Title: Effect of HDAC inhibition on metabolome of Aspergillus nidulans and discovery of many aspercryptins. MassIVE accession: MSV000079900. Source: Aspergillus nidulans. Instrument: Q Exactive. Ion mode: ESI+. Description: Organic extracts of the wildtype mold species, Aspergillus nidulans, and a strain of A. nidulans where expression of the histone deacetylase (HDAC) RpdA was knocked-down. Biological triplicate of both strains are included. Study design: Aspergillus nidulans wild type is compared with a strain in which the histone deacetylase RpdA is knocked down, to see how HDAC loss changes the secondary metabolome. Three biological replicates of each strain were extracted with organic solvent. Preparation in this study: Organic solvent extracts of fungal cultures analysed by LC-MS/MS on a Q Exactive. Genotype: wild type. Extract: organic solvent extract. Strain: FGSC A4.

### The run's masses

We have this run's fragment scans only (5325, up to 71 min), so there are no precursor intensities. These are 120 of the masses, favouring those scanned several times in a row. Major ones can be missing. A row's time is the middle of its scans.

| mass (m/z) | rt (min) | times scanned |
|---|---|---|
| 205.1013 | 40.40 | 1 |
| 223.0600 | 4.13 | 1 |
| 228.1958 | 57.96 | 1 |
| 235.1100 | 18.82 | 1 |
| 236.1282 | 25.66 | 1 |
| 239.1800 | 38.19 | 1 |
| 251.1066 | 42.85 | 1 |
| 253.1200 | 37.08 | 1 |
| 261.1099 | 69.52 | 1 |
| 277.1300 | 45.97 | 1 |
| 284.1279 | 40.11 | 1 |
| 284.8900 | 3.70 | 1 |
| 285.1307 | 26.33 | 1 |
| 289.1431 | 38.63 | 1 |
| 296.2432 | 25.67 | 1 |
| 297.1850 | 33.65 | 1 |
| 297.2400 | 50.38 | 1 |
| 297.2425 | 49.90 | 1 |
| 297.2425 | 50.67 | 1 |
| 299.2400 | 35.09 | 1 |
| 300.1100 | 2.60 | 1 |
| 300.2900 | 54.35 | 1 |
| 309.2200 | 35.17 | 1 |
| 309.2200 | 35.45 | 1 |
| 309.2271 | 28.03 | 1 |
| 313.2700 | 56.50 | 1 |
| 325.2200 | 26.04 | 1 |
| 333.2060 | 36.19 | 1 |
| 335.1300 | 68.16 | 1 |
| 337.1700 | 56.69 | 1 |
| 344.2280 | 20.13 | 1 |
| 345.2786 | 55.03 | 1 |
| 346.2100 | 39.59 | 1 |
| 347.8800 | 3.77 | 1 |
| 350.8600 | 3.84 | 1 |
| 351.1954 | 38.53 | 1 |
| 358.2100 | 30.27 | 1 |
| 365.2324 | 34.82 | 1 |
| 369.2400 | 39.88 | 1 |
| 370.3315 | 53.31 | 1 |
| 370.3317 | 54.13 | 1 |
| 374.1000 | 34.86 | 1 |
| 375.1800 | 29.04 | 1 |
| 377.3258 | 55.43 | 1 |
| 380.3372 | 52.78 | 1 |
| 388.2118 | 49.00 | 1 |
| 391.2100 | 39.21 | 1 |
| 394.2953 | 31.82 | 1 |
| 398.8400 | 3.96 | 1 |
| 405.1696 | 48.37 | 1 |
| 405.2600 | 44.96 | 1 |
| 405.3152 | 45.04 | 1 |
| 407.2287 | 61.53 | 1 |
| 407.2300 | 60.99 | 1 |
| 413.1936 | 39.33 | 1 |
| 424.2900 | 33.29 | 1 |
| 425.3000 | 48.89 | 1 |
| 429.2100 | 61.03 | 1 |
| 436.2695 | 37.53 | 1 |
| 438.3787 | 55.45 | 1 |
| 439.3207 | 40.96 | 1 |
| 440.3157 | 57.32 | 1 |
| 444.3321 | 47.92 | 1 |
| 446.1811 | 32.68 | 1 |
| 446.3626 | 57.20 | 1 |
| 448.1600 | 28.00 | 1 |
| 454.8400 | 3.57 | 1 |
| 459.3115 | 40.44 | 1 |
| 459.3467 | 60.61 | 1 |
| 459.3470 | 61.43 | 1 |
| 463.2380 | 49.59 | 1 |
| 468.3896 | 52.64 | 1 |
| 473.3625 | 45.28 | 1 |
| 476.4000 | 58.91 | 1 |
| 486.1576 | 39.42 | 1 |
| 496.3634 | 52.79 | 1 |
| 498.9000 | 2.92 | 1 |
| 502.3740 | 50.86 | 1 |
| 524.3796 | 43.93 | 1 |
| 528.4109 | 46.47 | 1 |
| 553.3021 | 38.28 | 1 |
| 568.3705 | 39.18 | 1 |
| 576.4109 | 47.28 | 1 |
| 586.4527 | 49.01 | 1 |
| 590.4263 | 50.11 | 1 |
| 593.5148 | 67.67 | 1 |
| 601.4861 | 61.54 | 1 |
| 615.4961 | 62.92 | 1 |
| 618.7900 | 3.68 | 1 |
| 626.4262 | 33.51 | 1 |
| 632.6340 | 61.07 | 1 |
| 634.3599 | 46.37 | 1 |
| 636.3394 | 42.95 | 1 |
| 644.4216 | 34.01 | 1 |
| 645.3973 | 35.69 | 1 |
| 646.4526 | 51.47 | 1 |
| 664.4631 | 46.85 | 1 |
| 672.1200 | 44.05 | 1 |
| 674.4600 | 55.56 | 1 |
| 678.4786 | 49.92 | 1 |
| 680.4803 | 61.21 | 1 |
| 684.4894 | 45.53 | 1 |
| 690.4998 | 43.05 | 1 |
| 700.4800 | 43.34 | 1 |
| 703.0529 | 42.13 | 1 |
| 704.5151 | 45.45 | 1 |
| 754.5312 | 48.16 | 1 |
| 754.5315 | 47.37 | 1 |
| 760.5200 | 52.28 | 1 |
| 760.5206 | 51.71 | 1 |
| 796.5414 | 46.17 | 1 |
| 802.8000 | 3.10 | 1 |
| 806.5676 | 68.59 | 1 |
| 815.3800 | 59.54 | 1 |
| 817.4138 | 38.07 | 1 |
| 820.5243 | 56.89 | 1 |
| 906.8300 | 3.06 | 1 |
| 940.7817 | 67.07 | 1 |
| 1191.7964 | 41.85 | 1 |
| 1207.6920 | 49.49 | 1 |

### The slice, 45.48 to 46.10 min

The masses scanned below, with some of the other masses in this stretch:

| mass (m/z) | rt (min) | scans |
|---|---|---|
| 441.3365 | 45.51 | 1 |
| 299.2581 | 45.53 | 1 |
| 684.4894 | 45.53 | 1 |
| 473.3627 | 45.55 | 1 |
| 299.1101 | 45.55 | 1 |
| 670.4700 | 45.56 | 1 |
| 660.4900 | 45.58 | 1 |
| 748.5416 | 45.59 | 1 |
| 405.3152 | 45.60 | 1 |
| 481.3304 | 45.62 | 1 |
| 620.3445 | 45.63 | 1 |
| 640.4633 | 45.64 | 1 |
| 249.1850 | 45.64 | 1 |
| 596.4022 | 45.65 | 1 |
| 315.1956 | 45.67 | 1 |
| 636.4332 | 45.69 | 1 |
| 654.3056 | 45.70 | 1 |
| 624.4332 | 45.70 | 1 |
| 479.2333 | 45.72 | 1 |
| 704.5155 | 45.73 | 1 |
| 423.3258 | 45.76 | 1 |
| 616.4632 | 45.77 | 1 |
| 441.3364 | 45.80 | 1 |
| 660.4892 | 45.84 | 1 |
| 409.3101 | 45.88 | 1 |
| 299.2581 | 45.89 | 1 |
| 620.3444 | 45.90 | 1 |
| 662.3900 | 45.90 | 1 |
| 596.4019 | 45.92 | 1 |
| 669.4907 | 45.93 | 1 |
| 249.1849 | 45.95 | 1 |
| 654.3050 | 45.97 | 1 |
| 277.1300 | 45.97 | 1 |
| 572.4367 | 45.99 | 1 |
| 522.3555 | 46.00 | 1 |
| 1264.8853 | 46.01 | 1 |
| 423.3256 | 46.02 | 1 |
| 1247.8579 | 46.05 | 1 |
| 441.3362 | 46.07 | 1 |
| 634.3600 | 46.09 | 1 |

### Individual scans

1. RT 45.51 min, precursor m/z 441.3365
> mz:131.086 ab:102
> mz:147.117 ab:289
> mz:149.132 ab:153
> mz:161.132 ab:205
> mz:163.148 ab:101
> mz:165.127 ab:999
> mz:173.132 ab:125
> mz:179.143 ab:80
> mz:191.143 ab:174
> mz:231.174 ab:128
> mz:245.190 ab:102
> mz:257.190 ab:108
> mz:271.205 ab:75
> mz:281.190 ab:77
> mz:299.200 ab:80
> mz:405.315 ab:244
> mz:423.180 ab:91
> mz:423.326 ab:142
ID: Fragments: 165.127 C11H17O+, 147.117 C11H15+. Ion formula C29H45O3+; adduct and structure open. (p = 0.99)

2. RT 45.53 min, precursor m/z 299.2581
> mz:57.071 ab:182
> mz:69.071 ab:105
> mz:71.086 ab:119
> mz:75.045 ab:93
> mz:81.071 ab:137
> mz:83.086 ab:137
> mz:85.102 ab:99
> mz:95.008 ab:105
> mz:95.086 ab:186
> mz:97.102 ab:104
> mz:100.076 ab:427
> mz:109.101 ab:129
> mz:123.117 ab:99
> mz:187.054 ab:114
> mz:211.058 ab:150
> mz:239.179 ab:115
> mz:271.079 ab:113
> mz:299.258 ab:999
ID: Ion formula C18H35O3+; adduct and structure open.

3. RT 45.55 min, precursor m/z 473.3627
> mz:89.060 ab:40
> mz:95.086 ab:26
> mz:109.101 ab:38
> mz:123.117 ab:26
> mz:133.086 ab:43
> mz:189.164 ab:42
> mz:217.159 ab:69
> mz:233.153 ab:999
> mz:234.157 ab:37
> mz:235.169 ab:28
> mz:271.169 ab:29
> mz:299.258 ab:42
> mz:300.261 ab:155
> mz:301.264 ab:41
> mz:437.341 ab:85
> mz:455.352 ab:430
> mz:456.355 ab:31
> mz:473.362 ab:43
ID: Fragment formulas: 455.352 C30H47O3+, 233.153 C15H21O2+, 217.159 C15H21O+, 189.164 C14H21+. Ion formula C30H49O4+; adduct and structure open. (p = 1.00)

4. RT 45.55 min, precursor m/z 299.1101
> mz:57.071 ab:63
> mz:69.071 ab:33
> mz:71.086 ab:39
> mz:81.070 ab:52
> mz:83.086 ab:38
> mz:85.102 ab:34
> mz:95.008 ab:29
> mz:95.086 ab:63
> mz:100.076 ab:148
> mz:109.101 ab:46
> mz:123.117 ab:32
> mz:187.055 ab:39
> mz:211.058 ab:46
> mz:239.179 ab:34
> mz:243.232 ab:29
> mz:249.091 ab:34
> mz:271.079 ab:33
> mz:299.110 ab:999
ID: Mass differences fit C2H4 to 271.079. Ion formula probably C12H20NaO7+. This spectrum alone may not be enough to confirm it. (p = 0.65).
Chance of each structure for C12H20O7 [M+Na]+:
  0.31 Triethyl citrate, CCOC(=O)CC(O)(CC(=O)OCC)C(=O)OCC
  0.69 other

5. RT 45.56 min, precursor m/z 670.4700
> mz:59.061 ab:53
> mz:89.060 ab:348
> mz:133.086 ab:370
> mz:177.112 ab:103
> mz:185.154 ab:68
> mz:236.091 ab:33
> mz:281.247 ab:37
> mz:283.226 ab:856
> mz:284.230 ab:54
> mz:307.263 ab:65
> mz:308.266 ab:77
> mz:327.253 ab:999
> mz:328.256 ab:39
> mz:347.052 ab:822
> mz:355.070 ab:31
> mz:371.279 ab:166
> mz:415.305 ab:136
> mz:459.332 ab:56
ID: Ion formula probably C33H68NO12+.

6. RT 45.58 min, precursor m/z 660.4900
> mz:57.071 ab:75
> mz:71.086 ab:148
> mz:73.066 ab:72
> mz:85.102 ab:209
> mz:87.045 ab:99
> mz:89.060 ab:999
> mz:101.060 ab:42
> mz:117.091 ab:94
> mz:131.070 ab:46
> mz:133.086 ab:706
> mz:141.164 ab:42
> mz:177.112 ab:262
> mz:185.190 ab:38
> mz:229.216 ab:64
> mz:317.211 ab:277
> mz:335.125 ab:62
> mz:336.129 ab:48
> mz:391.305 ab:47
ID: Peaks explained: 133.086 C6H13O3+, 89.060 C4H9O2+. Tentatively CCCCCCCCCCOCCOCCOCCOCCOCCOCCOCCOCCOCCOCCOCCO or a related isomer (C32H66O12, [M+NH4]+). (p = 0.59) Likely class: Organooxygen compounds.

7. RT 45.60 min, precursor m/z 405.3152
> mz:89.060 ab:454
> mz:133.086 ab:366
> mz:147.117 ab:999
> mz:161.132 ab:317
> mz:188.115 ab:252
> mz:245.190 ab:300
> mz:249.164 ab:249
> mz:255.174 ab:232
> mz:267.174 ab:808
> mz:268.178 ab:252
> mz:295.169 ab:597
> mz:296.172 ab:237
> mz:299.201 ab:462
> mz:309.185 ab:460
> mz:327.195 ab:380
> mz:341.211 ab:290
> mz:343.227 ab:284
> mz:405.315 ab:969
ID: Ion formula probably C29H41O+. This ion alone may not settle the call.

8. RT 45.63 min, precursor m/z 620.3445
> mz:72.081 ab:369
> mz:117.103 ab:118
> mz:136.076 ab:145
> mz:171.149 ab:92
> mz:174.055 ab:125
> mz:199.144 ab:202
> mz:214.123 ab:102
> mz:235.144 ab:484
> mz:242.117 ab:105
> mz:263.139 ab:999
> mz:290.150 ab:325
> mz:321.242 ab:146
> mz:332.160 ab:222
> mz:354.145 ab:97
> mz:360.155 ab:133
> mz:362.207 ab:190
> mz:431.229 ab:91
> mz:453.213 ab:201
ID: Likely formula C34H45N5O6 ([M+H]+, ion C34H46N5O6+). (p = 0.82). Likely class: Carboxylic acids and derivatives.
Chance of each structure for C34H45N5O6 [M+H]+:
  0.12 C=CC(C)(C)Nc1ccccc1C(=O)CC1NC(=O)C(C(C)C)NC(=O)C(C(C)C)NC(=O)C(Cc2ccc(O)cc2)NC1=O (in silico)
  0.88 other

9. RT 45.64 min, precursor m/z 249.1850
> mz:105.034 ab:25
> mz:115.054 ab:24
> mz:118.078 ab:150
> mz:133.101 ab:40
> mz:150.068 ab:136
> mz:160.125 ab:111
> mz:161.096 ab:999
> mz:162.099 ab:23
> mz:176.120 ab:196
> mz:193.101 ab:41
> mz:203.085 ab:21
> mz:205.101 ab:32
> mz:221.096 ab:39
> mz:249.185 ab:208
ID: Ion formula C16H25O2+; adduct and structure open. (p = 0.98)

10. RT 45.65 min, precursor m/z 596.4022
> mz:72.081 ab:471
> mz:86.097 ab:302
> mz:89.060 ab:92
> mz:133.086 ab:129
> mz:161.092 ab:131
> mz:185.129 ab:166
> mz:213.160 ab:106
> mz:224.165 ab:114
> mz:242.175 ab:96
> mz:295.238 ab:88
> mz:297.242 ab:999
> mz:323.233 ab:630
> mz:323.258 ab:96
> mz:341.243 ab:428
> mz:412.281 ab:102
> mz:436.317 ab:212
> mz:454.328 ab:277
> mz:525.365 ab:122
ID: Likely formula C30H53N5O7 ([M+H]+, ion C30H54N5O7+). (p = 0.96) Likely class: Peptidomimetics.

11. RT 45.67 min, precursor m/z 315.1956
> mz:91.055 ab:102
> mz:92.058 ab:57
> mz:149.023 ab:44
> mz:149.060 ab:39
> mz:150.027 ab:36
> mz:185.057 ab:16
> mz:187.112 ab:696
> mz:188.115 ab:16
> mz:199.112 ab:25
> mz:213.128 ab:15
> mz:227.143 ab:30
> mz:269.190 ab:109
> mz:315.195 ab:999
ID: The precursor loses CH2O2 (formic acid (or H2O + CO)) to 269.190, C4H8O2 (C4H8O2) to 227.143. Tentative: 1,4a-dimethyl-9-oxo-7-propan-2-yl-3,4,10,10a-tetrahydro-2H-phenanthrene-1-carboxylic acid (C20H26O3, [M+H]+), CC(C)c1ccc2c(c1)C(=O)CC1C(C)(C(=O)O)CCCC21C, or a close isomer. (Lipids and lipid-like molecules / Prenol lipids)

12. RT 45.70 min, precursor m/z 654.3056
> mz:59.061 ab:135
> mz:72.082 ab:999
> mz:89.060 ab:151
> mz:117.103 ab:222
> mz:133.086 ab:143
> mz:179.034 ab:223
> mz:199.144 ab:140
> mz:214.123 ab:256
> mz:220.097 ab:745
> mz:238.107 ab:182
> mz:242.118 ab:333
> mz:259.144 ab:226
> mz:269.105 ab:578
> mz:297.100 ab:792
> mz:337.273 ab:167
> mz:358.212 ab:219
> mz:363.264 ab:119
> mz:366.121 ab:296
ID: Ion formula probably C34H45ClN5O6+. (p = 0.59)

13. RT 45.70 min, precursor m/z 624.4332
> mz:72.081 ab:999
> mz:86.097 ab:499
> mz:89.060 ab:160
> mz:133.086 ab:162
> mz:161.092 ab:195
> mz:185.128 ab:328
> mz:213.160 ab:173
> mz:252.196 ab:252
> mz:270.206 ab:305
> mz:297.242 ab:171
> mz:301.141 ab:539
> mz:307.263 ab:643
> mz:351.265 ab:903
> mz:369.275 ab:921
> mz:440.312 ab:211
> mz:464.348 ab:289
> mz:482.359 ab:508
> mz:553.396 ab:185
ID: Tentatively emericellamide F, CCCCCCCCC(C)C1CC(=O)NCC(=O)NC(C(C)C)C(=O)NC(CC(C)C)C(=O)NC(C)C(=O)NC(C)C(=O)O1 or a related isomer (C32H57N5O7, [M+H]+). (p = 0.50). Likely class: Peptidomimetics.
Chance of each structure for C32H57N5O7 [M+H]+:
  0.24 emericellamide F, CCCCCCCCC(C)C1CC(=O)NCC(=O)NC(C(C)C)C(=O)NC(CC(C)C)C(=O)NC(C)C(=O)NC(C)C(=O)O1
  0.11 emericellamide E, CCCCCCCCCC1OC(=O)C(C)NC(=O)C(C)NC(=O)C(CC(C)C)NC(=O)C(C(C)C)NC(=O)CNC(=O)C1C
  0.65 other

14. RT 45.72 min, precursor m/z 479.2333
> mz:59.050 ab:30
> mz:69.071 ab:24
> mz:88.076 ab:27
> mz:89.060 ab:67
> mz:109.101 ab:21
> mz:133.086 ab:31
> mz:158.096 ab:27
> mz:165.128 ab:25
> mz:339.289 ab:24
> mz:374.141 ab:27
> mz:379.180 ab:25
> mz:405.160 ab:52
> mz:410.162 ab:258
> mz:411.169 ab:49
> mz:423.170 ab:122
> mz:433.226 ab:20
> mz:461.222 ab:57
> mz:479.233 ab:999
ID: Low-mass fragments fit 165.128 C11H17O+, 158.096 C11H12N+, 133.086 C6H13O3+, 89.060 C4H9O2+, 88.076 C4H10NO+. Commonly read as 89.060 (polyethylene glycol unit), though other structures fit. No confident formula. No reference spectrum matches.

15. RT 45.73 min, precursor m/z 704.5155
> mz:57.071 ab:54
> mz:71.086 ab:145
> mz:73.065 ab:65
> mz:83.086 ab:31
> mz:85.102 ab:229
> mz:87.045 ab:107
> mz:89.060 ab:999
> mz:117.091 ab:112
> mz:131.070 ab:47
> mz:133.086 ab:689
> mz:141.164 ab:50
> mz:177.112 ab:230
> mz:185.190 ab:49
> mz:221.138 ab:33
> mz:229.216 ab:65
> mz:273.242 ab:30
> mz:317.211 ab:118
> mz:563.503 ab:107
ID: Tentatively CCCCCCCCCCOCCOCCOCCOCCOCCOCCOCCOCCOCCOCCOCCOCCO or a related isomer (C34H70O13, [M+NH4]+). (p = 0.53) Likely class: Organooxygen compounds.

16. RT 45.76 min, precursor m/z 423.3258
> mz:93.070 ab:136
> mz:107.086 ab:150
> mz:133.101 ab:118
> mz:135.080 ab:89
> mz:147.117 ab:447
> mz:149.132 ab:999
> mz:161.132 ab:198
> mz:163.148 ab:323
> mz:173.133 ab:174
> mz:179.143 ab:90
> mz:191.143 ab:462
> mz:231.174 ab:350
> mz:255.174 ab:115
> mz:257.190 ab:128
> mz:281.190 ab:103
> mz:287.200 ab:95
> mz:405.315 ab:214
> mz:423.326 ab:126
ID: Ion formula C29H43O2+; adduct and structure open. (p = 0.99)

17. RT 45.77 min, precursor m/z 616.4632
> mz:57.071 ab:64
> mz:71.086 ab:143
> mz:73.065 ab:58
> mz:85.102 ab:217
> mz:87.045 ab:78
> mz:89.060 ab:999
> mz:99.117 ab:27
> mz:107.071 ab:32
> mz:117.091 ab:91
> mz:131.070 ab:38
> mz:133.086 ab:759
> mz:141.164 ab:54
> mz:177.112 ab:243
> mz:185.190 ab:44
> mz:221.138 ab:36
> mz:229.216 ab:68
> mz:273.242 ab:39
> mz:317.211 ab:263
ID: Level 3: related to the [M+NH4]+ ion of Polidocanol, CCCCCCCCCCCCOCCOCCOCCOCCOCCOCCOCCOCCOCCO, with +O (+15.9949 Da). So [M+NH4]+ of C30H62O11. Suggests an extra oxygen (hydroxylated or oxidized form). The formula is firmer than the structure.

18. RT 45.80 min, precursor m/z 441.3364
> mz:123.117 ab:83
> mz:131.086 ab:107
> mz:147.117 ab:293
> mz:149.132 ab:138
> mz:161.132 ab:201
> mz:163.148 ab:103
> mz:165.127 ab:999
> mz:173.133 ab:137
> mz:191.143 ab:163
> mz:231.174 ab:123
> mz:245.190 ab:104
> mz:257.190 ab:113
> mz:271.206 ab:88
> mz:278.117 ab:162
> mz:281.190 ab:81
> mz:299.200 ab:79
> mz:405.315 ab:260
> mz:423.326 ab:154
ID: Ion formula C29H45O3+; adduct and structure open. (p = 0.99)

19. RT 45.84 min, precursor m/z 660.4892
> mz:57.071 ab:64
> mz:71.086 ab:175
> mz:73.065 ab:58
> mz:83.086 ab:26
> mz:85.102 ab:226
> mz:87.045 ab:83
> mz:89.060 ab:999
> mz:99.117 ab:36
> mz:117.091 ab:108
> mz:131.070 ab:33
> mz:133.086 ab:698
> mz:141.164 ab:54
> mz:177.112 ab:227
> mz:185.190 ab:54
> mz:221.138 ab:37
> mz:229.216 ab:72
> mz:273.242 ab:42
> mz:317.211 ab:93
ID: Fragment formulas: 177.112 C8H17O4+, 133.086 C6H13O3+, 117.091 C6H13O2+, 89.060 C4H9O2+, 85.102 C6H13+, 71.086 C5H11+. Tentatively CCCCCCCCCCOCCOCCOCCOCCOCCOCCOCCOCCOCCOCCOCCO or a related isomer (C32H66O12, [M+NH4]+). (p = 0.61) Likely class: Organooxygen compounds.

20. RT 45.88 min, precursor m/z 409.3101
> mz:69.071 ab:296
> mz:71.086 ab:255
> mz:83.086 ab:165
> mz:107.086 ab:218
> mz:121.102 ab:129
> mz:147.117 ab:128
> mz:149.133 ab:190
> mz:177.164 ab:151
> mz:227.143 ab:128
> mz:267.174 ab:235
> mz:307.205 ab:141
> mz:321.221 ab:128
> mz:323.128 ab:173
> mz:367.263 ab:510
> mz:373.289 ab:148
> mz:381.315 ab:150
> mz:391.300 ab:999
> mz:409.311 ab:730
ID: Ion formula C28H41O2+; adduct and structure open. (p = 0.97)

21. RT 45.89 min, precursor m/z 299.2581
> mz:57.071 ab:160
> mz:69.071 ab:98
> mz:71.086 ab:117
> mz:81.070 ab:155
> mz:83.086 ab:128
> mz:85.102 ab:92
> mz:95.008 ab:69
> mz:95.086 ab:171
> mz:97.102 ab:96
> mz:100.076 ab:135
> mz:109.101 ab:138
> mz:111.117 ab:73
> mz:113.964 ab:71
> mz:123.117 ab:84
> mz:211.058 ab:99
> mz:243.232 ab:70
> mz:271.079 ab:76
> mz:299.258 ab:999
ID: Fragment formulas: 95.086 C7H11+, 81.070 C6H9+, 57.071 C4H9+. Ion formula C18H35O3+; adduct and structure open. (p = 1.00)

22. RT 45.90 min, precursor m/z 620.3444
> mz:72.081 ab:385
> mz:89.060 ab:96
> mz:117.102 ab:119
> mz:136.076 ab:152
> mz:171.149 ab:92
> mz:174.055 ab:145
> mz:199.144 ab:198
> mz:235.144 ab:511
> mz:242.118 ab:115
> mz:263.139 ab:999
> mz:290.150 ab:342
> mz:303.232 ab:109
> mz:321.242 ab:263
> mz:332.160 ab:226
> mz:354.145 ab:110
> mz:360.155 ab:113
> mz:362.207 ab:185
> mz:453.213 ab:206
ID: Likely formula C34H45N5O6 ([M+H]+, ion C34H46N5O6+). (p = 0.82). Likely class: Carboxylic acids and derivatives.
Chance of each structure for C34H45N5O6 [M+H]+:
  0.12 C=CC(C)(C)Nc1ccccc1C(=O)CC1NC(=O)C(C(C)C)NC(=O)C(C(C)C)NC(=O)C(Cc2ccc(O)cc2)NC1=O (in silico)
  0.88 other

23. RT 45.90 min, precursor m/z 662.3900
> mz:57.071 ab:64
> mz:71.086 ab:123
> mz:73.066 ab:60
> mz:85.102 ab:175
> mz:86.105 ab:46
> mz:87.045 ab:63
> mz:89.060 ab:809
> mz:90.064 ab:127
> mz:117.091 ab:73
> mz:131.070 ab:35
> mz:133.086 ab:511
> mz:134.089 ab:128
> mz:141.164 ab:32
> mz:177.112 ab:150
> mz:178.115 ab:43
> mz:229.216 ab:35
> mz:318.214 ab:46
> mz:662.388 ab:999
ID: Likely formula C32H57N5O7 ([M+K]+, ion C32H57KN5O7+). (p = 0.86) Likely class: Peptidomimetics. This ion alone may not settle the call.

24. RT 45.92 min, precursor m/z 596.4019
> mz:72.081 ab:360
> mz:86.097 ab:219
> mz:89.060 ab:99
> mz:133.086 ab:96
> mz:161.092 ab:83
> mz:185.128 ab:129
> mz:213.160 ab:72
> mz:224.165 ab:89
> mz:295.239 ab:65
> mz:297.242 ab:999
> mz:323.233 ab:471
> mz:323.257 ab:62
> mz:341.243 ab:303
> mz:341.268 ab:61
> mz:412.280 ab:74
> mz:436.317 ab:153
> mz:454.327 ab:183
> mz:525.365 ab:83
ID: Assigned product ions: 454.327 C24H44N3O5+, 436.317 C24H42N3O4+, 224.165 C13H22NO2+, 185.128 C9H17N2O2+, 86.097 C5H12N+, 72.081 C4H10N+. Likely formula C30H53N5O7 ([M+H]+, ion C30H54N5O7+). (p = 0.96) Likely class: Peptidomimetics.

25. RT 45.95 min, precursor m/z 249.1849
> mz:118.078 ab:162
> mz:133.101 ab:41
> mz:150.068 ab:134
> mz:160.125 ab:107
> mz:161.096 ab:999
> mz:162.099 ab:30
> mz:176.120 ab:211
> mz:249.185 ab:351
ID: Ion formula C16H25O2+; adduct and structure open. (p = 0.98)

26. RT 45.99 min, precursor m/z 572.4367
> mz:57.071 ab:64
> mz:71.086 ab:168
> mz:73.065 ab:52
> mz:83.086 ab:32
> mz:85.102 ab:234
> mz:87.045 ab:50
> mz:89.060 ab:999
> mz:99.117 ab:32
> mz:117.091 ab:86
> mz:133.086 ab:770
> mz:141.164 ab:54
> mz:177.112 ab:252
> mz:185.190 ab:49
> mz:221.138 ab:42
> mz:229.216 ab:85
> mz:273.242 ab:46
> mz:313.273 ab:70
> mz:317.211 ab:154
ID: Tentatively CCCCCCCCCCOCCOCCOCCOCCOCCOCCOCCOCCOCCO or a related isomer (C28H58O10, [M+NH4]+). (p = 0.53) Likely class: Organooxygen compounds.

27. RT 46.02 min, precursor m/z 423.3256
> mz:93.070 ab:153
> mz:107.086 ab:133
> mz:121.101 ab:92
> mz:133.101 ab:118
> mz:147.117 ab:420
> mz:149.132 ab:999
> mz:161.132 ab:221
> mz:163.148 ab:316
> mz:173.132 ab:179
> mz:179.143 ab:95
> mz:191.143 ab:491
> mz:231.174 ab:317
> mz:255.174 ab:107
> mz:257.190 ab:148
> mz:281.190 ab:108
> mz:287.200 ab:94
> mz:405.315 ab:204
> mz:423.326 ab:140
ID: Ion formula C29H43O2+; adduct and structure open. (p = 0.99)

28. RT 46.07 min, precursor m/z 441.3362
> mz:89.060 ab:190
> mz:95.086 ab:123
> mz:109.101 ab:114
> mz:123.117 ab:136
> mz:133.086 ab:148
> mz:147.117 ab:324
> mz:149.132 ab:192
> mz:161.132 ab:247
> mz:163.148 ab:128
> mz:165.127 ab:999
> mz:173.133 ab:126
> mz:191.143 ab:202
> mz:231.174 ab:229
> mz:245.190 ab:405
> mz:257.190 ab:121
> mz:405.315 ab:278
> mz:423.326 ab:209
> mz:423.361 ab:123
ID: Assigned product ions: 245.190 C17H25O+, 165.127 C11H17O+, 161.132 C12H17+, 147.117 C11H15+. Ion formula C29H45O3+; adduct and structure open. (p = 0.99)

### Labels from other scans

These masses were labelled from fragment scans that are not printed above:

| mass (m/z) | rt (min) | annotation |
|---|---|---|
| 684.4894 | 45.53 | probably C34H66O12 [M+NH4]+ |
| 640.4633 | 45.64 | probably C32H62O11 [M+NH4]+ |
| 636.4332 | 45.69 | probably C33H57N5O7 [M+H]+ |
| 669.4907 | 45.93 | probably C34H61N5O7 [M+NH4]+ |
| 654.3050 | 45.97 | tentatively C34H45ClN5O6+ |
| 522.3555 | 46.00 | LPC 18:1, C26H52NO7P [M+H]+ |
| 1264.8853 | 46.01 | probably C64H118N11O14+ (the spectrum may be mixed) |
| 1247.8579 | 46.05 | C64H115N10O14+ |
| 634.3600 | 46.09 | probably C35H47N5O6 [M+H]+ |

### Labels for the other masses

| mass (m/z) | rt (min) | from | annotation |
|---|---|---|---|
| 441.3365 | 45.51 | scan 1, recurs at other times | C29H45O3+ (perhaps background, or a peak's tail) |
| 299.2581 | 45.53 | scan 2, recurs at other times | probably C18H35O3+ (perhaps background, or a peak's tail) |
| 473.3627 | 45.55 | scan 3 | C30H49O4+ |
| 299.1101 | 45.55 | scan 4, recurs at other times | tentatively C12H20NaO7+ (perhaps background, or a peak's tail) |
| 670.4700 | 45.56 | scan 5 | tentatively C33H68NO12+ |
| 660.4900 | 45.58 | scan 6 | tentatively CCCCCCCCCCOCCOCCOCCOCCOCCOCCOCCOCCOCCOCCOCCO or an isomer, C32H66O12 [M+NH4]+, usually a lab contaminant |
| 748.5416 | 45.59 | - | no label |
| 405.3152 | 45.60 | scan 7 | tentatively C29H41O+ |
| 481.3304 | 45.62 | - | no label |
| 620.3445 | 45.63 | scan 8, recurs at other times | probably C34H45N5O6 [M+H]+ (perhaps background, or a peak's tail) |
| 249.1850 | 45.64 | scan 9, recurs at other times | C16H25O2+ (perhaps background, or a peak's tail) |
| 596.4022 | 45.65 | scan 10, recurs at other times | probably C30H53N5O7 [M+H]+ (perhaps background, or a peak's tail) |
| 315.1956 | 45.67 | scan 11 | tentatively 1,4a-dimethyl-9-oxo-7-propan-2-yl-3,4,10,10a-tetrahydro-2H-phenanthrene-1-carboxylic acid or an isomer, C20H26O3 [M+H]+ |
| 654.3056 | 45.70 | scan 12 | tentatively C34H45ClN5O6+ |
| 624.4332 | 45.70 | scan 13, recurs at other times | tentatively emericellamide F or an isomer, C32H57N5O7 [M+H]+ (perhaps background, or a peak's tail) |
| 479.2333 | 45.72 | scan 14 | no label |
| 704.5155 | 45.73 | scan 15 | tentatively CCCCCCCCCCOCCOCCOCCOCCOCCOCCOCCOCCOCCOCCOCCOCCO or an isomer, C34H70O13 [M+NH4]+, usually a lab contaminant |
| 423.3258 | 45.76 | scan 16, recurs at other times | C29H43O2+ (perhaps background, or a peak's tail) |
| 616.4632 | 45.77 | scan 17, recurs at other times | probably C30H62O11 [M+NH4]+ (perhaps background, or a peak's tail) |
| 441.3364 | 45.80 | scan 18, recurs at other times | C29H45O3+ (perhaps background, or a peak's tail) |
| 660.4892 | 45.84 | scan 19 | tentatively CCCCCCCCCCOCCOCCOCCOCCOCCOCCOCCOCCOCCOCCOCCO or an isomer, C32H66O12 [M+NH4]+, usually a lab contaminant |
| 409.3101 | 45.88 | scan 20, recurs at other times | C28H41O2+ (perhaps background, or a peak's tail) |
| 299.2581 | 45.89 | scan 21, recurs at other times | C18H35O3+ (perhaps background, or a peak's tail) |
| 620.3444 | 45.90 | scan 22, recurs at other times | probably C34H45N5O6 [M+H]+ (perhaps background, or a peak's tail) |
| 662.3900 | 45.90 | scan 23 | probably C32H57N5O7 [M+K]+ |
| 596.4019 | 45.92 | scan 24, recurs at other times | probably C30H53N5O7 [M+H]+ (perhaps background, or a peak's tail) |
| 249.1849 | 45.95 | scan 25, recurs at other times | C16H25O2+ (perhaps background, or a peak's tail) |
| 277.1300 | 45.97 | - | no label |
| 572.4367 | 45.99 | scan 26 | tentatively CCCCCCCCCCOCCOCCOCCOCCOCCOCCOCCOCCOCCO or an isomer, C28H58O10 [M+NH4]+, usually a lab contaminant |
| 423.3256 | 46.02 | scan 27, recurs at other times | C29H43O2+ (perhaps background, or a peak's tail) |
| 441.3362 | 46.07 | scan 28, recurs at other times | C29H45O3+ (perhaps background, or a peak's tail) |